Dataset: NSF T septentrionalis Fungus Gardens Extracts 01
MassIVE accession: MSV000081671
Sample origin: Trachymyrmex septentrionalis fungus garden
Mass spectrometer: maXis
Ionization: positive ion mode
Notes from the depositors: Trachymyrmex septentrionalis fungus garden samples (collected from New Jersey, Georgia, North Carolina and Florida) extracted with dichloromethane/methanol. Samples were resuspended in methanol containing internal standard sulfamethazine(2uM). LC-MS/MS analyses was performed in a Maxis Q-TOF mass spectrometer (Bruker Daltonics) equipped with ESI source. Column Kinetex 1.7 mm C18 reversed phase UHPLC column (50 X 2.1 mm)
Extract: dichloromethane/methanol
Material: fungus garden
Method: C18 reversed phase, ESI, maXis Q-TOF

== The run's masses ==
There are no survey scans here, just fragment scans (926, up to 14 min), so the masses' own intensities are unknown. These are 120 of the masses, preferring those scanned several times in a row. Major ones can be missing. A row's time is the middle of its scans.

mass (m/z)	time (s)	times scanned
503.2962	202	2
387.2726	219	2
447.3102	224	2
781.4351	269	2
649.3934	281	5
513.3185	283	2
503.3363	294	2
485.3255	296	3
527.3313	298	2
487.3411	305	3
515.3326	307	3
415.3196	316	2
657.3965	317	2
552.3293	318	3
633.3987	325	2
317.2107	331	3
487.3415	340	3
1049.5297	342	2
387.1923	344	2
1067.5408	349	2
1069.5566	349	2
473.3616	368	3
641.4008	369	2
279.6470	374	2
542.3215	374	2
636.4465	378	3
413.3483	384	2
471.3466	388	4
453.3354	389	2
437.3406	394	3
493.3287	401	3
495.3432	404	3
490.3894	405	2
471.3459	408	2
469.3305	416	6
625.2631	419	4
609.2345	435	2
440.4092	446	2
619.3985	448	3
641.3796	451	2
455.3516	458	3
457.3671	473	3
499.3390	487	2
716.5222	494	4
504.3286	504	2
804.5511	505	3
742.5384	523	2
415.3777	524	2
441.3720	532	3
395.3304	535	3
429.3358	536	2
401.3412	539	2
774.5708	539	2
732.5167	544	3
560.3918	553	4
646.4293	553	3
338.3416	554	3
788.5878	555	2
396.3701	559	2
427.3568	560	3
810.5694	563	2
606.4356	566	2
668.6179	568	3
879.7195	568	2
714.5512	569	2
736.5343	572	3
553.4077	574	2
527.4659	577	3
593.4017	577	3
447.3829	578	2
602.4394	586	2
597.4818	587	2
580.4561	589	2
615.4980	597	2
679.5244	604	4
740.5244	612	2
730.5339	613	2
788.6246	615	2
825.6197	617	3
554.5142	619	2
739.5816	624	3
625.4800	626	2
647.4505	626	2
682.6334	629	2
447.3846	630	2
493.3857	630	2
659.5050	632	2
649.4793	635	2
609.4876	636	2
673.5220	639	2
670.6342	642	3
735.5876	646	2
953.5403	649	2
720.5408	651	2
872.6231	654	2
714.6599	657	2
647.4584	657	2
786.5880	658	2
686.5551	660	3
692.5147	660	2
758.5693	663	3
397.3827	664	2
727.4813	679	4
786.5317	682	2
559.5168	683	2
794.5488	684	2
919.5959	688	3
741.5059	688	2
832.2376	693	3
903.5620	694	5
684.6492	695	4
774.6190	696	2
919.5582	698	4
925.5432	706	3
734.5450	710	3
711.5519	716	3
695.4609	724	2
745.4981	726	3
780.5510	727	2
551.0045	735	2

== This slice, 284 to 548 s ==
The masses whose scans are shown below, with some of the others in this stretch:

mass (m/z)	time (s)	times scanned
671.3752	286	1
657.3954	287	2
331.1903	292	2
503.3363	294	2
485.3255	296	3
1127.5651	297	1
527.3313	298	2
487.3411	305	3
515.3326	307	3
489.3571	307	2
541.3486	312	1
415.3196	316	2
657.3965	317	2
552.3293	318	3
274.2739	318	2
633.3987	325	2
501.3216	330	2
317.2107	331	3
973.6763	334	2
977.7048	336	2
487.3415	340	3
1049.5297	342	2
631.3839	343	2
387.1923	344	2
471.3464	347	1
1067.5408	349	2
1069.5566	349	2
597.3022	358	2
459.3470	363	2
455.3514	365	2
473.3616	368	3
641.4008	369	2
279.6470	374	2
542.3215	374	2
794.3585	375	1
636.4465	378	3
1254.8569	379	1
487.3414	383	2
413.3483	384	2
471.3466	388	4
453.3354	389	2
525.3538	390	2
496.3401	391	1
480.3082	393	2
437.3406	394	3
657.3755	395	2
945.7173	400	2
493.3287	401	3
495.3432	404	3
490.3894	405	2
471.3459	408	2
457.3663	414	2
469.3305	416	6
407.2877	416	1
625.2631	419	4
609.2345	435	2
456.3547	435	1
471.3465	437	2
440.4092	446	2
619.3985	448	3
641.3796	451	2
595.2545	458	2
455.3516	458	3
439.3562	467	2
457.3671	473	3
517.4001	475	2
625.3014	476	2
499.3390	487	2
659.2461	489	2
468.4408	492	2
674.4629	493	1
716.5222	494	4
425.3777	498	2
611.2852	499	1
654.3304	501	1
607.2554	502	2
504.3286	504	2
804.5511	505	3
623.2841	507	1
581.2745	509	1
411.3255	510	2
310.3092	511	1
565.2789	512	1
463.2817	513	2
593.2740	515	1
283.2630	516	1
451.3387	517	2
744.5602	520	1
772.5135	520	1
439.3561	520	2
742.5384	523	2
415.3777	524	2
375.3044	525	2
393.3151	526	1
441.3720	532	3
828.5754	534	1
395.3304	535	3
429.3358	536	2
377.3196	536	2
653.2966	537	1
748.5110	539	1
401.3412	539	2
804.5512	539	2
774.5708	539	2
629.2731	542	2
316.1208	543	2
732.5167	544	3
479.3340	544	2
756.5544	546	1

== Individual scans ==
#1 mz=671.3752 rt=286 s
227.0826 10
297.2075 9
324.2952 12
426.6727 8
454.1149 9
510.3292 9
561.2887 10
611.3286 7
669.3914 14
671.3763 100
The ion is C36H56NaO10+. This ion alone may not settle the call.

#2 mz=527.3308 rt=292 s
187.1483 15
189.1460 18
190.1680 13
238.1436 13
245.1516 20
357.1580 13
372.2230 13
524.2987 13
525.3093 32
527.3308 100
Best ion formula, uncertain: C30H48NaO6+. A better scan would help confirm this.

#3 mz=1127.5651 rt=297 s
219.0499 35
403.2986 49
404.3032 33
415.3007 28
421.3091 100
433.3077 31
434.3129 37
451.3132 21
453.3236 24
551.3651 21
Best ion formula, uncertain: C56H87O23+. A better scan would help confirm this.

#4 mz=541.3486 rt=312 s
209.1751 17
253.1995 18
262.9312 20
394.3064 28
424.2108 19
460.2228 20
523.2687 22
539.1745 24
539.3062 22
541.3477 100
Best ion formula, uncertain: C31H50NaO6+. This ion alone may not settle the call. Some main peaks are unassigned, so the spectrum may be mixed.

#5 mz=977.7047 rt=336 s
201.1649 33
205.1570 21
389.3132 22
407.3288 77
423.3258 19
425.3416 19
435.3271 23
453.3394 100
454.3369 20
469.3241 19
Best ion formula, uncertain: C60H97O10+. This ion alone may not settle the call.

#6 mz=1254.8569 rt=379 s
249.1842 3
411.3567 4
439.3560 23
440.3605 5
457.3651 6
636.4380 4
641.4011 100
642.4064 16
The ion is C72H120NO16+. This ion alone may not settle the call. Some main peaks are unassigned, so the spectrum may be mixed.

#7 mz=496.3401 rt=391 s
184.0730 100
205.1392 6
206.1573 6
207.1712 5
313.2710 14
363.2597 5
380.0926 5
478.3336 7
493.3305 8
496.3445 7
The ion is C24H51NO7P+. Estimated probability 0.99. Likely class: Glycerophospholipids.
Peaks:
- 496.3445: C24H51NO7P+ (precursor)
- 184.0730: C5H15NO4P+

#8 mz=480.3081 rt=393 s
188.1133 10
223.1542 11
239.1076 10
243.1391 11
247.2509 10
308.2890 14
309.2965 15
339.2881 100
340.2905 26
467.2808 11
lysophosphatidylethanolamine; LPE 18:1; C23H46NO7P; [M+H]+.
Peaks:
- 339.2881: C21H39O3+ (loss of C2H8NO4P)
- 239.1076: C16H15O2+

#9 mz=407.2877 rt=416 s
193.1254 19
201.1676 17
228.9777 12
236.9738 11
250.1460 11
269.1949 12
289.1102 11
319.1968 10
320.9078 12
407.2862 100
Best ion formula, uncertain: C21H40N2NaO4+. This ion alone may not settle the call.

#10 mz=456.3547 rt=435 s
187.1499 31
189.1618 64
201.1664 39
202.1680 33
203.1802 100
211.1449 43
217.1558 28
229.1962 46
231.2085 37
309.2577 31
Best ion formula, uncertain: C30H47O3+. The selected precursor is its M+1 isotope peak.

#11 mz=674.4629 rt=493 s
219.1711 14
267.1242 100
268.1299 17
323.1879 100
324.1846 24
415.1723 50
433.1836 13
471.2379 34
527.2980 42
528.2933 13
Best ion formula, uncertain: C39H64NO8+. This ion alone may not settle the call. Estimated probability 0.87.
Peaks:
- 433.1836: C23H29O8+
- 323.1879: C21H25NO2+•
- 267.1242: C17H17NO2+•

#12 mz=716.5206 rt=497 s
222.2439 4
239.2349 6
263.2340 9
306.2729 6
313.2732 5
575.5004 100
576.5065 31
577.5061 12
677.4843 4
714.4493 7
[M+H]+ of PE 34:2, C39H74NO8P (rule-based lipid annotation).
Peaks:
- 575.5004: C37H67O4+ (loss of C2H8NO4P)
- 313.2732: C19H37O3+

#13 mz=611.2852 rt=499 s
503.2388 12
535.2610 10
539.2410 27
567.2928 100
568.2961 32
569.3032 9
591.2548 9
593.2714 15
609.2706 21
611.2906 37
Best ion formula, uncertain: C35H39N4O6+. A better scan would help confirm this.

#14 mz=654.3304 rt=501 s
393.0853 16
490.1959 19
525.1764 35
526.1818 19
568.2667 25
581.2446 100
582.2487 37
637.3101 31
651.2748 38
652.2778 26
Best ion formula, uncertain: C33H54NO8P2+. This spectrum alone may not be enough to confirm it.

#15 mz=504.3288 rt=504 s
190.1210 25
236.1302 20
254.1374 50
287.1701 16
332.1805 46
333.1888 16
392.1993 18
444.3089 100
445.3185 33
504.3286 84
Ion C27H47NNaO6+, likely [M+Na]+ of C27H47NO6; structure open. A better scan would help confirm this. Estimated probability 0.89.
Peaks:
- 504.3286: C27H47NNaO6+ (precursor)
- 445.3185: C27H43NO4+•
- 444.3089: C25H43NNaO4+ (loss of C2H4O2)
- 254.1374: C13H20NO4+
- 190.1210: C10H17NNaO+

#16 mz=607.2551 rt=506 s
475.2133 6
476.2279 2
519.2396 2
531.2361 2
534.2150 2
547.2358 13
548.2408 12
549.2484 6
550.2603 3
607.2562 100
Best ion formula, uncertain: C35H35N4O6+. Estimated probability 0.58.
Peaks:
- 607.2562: C35H35N4O6+ (precursor)
- 549.2484: C33H33N4O4+ (loss of C2H2O2)
- 547.2358: C33H31N4O4+ (loss of C2H4O2)
- 534.2150: C33H30N2O5+•
- 519.2396: C32H31N4O3+ (loss of C3H4O3)
- 475.2133: C30H27N4O2+ (loss of C5H8O4)
Structure candidates for C35H34N4O6 [M+H]+, most likely first:
- C=Cc1c(C)c2cc3nc(cc4[nH]c(cc5nc(cc1[nH]2)C(C)=C5CCC(=O)O)c(C)c4C=CC(=O)O)C(CCC(=O)O)=C3C: 0.13
- none of these: 0.87

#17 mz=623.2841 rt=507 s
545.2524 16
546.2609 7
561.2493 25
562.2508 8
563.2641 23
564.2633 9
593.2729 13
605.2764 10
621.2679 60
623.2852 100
Ion C36H39N4O6+, likely [M+H]+ of C36H38N4O6; structure open. A better scan would help confirm this. Estimated probability 0.73.
Peaks:
- 623.2852: C36H39N4O6+ (precursor)
- 605.2764: C36H37N4O5+ (loss of H2O)
- 593.2729: C35H37N4O5+ (loss of CH2O)
- 564.2633: C35H36N2O5+•
- 563.2641: C34H35N4O4+ (loss of C2H4O2)
- 561.2493: C34H33N4O4+ (loss of C2H6O2)
- 545.2524: C34H33N4O3+ (loss of C2H6O3)
Structure candidates for C36H38N4O6 [M+H]+, most likely first:
- C=Cc1c(C)c2cc3nc(cc4nc(cc5[nH]c(cc1[nH]2)c(C)c5CCC(=O)O)C(CCC(=O)O)=C4C)C(C)=C3C(C)OC(C)=O: 0.13
- CCC1=C(C)C(=O)NC1=Cc1[nH]c(C#CC#Cc2[nH]c(C=C3NC(=O)C(C)=C3CC)c(C)c2CCC(=O)O)c(CCC(=O)O)c1C: 0.11
- C=Cc1c(C)c2cc3nc(cc4nc(cc5[nH]c(cc1[nH]2)c(C)c5C(C)OC(C)=O)C(C)=C4CCC(=O)O)C(CCC(=O)O)=C3C: 0.05
- C=Cc1c(C)c2cc3nc(c(CC(=O)OC)c4nc(cc5[nH]c(cc1[nH]2)c(C)c5CC)C(C)=C4C(=O)OC)C(CCC(=O)O)=C3C: 0.03
- CC1=C(CCC(=O)O)c2cc3nc(cc4[nH]c(cc5[nH]c(cc1n2)c(C)c5C(C)C=O)c(C)c4C(C)C=O)C(C)=C3CCC(=O)O: 0.03
- none of these: 0.65

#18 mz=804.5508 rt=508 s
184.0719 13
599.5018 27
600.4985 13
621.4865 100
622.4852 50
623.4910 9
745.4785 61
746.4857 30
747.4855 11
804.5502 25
A weak lead: PC 36:4, C44H80NO8P, [M+Na]+. Estimated probability 0.54.
Peaks:
- 804.5502: C44H80NNaO8P+ (precursor)
- 746.4857: C41H72NaO8P+•
- 745.4785: C41H71NaO8P+ (loss of C3H9N)

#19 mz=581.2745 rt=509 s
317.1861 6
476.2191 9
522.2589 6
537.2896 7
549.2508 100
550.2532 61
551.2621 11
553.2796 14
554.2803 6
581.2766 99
Neutral losses: CO to 553.2796, CH2O to 551.2621.

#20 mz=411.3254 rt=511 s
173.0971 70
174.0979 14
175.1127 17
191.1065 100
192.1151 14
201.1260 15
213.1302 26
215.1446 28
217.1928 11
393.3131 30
The ion is C28H43O2+.

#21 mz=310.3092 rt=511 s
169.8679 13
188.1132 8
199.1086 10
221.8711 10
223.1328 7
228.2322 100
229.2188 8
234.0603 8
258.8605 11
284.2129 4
Ion C20H40NO+, likely [M+H]+ of C20H39NO; structure open. A better scan would help confirm this. Estimated probability 0.85.
Peaks:
- 228.2322: C14H30NO+ (loss of C6H10)
Structure candidates for C20H39NO [M+H]+, most likely first:
- N-cyclohexyltetradecanamide, CCCCCCCCCCCCCC(=O)NC1CCCCC1: 0.42
- none of these: 0.58

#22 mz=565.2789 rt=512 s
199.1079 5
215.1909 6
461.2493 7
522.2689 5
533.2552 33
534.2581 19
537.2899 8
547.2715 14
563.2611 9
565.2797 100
The ion is C34H37N4O4+. A better scan would help confirm this.

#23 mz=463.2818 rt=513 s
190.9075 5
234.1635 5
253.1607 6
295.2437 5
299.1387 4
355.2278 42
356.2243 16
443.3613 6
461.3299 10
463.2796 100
Best ion formula, uncertain: C28H40NaO4+. A better scan would help confirm this.

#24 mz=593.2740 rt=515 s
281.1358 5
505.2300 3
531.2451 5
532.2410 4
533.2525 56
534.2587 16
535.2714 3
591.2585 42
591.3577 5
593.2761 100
Best ion formula, uncertain: C35H37N4O5+. A better scan would help confirm this.

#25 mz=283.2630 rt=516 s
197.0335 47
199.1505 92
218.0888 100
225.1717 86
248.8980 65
Best ion formula, uncertain: C18H35O2+. Some main peaks are unassigned, so the spectrum may be mixed.

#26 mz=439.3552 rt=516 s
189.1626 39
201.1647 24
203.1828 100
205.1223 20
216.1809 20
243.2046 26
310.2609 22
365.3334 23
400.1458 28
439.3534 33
The ion is C30H47O2+. A better scan would help confirm this. Some main peaks are unassigned, so the spectrum may be mixed.

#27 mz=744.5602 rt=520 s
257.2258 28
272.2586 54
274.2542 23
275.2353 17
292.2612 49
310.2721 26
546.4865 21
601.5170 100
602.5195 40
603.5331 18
Best ion formula, uncertain: C41H78NO10+. A better scan would help confirm this. Estimated probability 0.86.
Peaks:
- 603.5331: C39H71O4+ (loss of C2H7NO6)
- 601.5170: C39H69O4+
- 546.4865: C35H64NO3+ (loss of C6H14O7)
- 272.2586: C16H34NO2+
- 257.2258: C19H29+

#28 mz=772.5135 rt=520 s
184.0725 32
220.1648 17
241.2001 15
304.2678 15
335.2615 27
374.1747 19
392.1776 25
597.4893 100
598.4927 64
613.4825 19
Best ion formula, uncertain: C41H75NO10P+. Estimated probability 0.57.
Peaks:
- 598.4927: C35H69NO4P+ (loss of C6H6O6)
- 597.4893: C39H65O4+
- 374.1747: C24H24NO3+
- 335.2615: C24H33N+•
- 184.0725: C5H15NO4P+

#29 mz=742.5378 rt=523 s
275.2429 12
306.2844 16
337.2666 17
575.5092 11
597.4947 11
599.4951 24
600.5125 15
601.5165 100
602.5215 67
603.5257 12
[M+H]+ of PE 36:3, C41H76NO8P (rule-based lipid annotation).
Peaks:
- 601.5165: C39H69O4+ (loss of C2H8NO4P)
- 600.5125: C35H71NO4P+ (loss of C6H6O4)

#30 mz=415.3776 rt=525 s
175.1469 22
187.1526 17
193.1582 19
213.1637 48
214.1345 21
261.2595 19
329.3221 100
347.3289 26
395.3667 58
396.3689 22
Best ion formula, uncertain: C25H51O4+. A better scan would help confirm this. Some main peaks are unassigned, so the spectrum may be mixed.

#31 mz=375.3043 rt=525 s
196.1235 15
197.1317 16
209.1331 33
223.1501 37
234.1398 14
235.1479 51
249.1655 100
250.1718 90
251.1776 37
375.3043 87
Best ion formula, uncertain: C28H39+. Possibly formed in the source. Estimated probability 0.83.
Peaks:
- 375.3043: C28H39+ (precursor)
- 250.1718: C19H22+•
- 235.1479: C18H19+ (loss of C10H20)
- 234.1398: C18H18+•
- 209.1331: C16H17+ (loss of C12H22)
- 197.1317: C15H17+ (loss of C13H22)
- 196.1235: C15H16+•

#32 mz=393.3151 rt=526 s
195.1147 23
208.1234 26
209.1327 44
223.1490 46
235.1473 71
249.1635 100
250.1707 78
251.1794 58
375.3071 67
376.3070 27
Best ion formula, uncertain: C28H41O+. Estimated probability 0.86.
Peaks:
- 251.1794: C19H23+ (loss of C9H18O)
- 250.1707: C19H22+•
- 249.1635: C19H21+ (loss of C9H20O)
- 235.1473: C18H19+ (loss of C10H22O)
- 223.1490: C17H19+ (loss of C11H22O)
- 209.1327: C16H17+ (loss of C12H24O)

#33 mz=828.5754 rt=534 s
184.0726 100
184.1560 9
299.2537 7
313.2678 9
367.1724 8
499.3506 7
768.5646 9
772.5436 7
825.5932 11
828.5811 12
Best ion formula, uncertain: C45H83NO10P+. Estimated probability 0.52.
Peaks:
- 828.5811: C45H83NO10P+ (precursor)
- 184.0726: C5H15NO4P+

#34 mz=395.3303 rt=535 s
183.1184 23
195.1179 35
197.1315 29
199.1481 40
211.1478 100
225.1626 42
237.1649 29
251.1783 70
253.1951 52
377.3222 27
The ion is C28H43O+. Estimated probability 1.00.
Peaks:
- 253.1951: C19H25+ (loss of C9H18O)
- 251.1783: C19H23+ (loss of C9H20O)
- 225.1626: C17H21+ (loss of C11H22O)
- 211.1478: C16H19+ (loss of C12H24O)
- 199.1481: C15H19+ (loss of C13H24O)
- 197.1315: C15H17+ (loss of C13H26O)
Structure candidates for C28H42O [M+H]+, most likely first:
- CC(C)C(C)C=CC(C)C1CC=C2C3=C(CCC21C)C1(C)CCC(O)CC1=CC3: 0.11
- none of these: 0.89

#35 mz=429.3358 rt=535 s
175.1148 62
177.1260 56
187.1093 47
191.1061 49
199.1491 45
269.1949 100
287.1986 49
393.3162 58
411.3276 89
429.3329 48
The ion is C28H45O3+.

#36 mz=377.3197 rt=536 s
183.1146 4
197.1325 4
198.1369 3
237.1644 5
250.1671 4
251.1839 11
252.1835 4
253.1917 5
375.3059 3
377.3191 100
Best ion formula, uncertain: C28H41+. A better scan would help confirm this.

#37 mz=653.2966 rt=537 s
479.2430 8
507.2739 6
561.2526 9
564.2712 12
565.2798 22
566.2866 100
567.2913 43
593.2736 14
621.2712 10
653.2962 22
Ion C37H41N4O7+, likely [M+H]+ of C37H40N4O7; structure open.

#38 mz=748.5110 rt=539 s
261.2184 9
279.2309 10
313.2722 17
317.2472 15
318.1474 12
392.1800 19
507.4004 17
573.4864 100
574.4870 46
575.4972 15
Best ion formula, uncertain: C39H75NO10P+. Estimated probability 0.57.
Peaks:
- 573.4864: C37H65O4+
- 317.2472: C21H33O2+
- 313.2722: C19H37O3+
- 279.2309: C18H31O2+

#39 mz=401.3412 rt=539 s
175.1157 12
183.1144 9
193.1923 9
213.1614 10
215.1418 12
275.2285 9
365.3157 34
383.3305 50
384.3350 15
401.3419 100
The ion is C27H45O2+.

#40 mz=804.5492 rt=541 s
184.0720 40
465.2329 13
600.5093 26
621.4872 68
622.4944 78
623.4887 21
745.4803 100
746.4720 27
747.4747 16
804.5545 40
Best ion formula, uncertain: C44H80NNaO8P+. Estimated probability 0.66. Likely class: Glycerophospholipids.
Peaks:
- 804.5545: C44H80NNaO8P+ (precursor)
- 746.4720: C40H70NNaO8P+ (loss of C4H10)
- 745.4803: C41H71NaO8P+ (loss of C3H9N)

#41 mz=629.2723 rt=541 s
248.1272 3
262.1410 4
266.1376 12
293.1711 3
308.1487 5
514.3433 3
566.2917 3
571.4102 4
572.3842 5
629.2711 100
Best ion formula, uncertain: C36H38N4NaO5+. This ion alone may not settle the call. Estimated probability 0.76.
Peaks:
- 629.2711: C36H38N4NaO5+ (precursor)
- 308.1487: C16H22NO5+
- 293.1711: C15H26NaO4+
- 266.1376: C14H20NO4+
- 262.1410: C13H21NNaO3+
- 248.1272: C14H18NO3+

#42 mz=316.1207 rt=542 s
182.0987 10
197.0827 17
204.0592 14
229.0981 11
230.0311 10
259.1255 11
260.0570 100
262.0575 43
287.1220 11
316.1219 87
Best ion formula, uncertain: C17H19ClN3O+.

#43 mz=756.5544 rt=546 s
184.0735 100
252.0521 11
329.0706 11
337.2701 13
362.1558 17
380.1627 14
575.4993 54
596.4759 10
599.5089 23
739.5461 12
Level 3: PC 34:3 | C42H78NO8P | [M+H]+.
Peaks:
- 184.0735: C5H15NO4P+

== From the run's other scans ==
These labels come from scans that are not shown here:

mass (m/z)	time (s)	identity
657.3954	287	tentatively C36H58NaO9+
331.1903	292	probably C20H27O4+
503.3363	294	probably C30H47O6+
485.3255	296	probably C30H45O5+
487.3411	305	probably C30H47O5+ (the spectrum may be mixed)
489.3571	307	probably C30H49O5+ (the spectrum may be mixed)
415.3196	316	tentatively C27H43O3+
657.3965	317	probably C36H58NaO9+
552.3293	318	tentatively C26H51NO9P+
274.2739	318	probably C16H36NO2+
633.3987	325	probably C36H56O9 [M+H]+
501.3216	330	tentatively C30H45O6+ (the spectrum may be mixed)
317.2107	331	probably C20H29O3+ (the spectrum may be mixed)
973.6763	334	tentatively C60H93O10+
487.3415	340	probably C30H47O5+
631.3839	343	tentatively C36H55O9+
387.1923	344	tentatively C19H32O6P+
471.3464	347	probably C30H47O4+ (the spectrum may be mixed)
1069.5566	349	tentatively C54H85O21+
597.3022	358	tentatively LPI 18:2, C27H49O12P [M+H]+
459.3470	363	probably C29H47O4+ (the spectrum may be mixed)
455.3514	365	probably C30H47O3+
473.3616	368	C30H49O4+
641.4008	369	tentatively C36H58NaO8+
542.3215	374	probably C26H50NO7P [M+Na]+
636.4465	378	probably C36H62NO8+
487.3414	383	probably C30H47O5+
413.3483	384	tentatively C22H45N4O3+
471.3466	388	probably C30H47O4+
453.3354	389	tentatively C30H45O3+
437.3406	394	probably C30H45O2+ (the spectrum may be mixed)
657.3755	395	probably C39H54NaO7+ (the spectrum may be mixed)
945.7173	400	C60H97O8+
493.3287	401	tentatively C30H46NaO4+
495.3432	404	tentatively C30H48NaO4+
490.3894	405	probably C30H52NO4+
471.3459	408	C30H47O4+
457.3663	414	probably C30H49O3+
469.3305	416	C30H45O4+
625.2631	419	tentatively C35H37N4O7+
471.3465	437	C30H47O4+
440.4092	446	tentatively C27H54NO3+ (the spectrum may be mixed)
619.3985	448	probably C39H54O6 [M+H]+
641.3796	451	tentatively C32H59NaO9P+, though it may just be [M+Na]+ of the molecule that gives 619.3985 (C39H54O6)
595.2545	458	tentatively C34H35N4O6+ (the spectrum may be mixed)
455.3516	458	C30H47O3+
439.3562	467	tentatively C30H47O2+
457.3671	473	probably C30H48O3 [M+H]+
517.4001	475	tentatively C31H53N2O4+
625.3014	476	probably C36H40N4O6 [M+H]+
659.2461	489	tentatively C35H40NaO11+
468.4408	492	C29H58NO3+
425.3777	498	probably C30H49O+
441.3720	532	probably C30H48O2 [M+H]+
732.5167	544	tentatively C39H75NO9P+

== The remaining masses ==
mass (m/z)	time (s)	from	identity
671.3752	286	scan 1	probably C36H56NaO10+
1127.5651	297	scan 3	tentatively C56H87O23+
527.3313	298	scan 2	tentatively C30H48NaO6+
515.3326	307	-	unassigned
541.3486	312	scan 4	tentatively C31H50NaO6+ (the spectrum may be mixed)
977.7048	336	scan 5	tentatively C60H97O10+
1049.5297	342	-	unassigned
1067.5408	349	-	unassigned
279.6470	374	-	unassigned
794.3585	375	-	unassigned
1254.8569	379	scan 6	probably C72H120NO16+ (the spectrum may be mixed)
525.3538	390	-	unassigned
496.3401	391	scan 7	C24H51NO7P+
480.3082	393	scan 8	LPE 18:1, C23H46NO7P [M+H]+
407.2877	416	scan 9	tentatively C21H40N2NaO4+
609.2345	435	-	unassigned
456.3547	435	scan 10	perhaps an isotope peak of C30H47O3+
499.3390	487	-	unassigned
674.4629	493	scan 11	tentatively C39H64NO8+
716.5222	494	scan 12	PE 34:2, C39H74NO8P [M+H]+
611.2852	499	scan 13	tentatively C35H39N4O6+
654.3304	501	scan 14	tentatively C33H54NO8P2+
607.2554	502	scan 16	tentatively C35H35N4O6+
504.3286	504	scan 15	probably C27H47NO6 [M+Na]+
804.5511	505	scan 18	tentatively PC 36:4, C44H80NO8P [M+Na]+
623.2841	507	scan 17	probably C36H38N4O6 [M+H]+
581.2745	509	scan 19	unassigned
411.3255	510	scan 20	probably C28H43O2+
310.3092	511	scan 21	probably C20H39NO [M+H]+
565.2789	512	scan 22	probably C34H37N4O4+
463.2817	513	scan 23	tentatively C28H40NaO4+
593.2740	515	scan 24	tentatively C35H37N4O5+
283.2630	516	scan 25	tentatively C18H35O2+ (the spectrum may be mixed)
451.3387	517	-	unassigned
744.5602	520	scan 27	tentatively C41H78NO10+
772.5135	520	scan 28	tentatively C41H75NO10P+
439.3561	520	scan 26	probably C30H47O2+ (the spectrum may be mixed)
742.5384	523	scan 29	PE 36:3, C41H76NO8P [M+H]+
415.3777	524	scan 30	tentatively C25H51O4+ (the spectrum may be mixed)
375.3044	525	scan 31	tentatively C28H39+
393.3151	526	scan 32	tentatively C28H41O+
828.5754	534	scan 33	tentatively C45H83NO10P+
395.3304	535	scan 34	C28H43O+
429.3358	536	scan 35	probably C28H45O3+
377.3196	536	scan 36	tentatively C28H41+
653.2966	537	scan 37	probably C37H40N4O7 [M+H]+
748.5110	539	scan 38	tentatively C39H75NO10P+
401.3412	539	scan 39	probably C27H45O2+
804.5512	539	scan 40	tentatively C44H80NNaO8P+
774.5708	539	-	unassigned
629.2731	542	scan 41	tentatively C36H38N4NaO5+
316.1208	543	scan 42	tentatively C17H19ClN3O+
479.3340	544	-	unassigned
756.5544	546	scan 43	PC 34:3, C42H78NO8P [M+H]+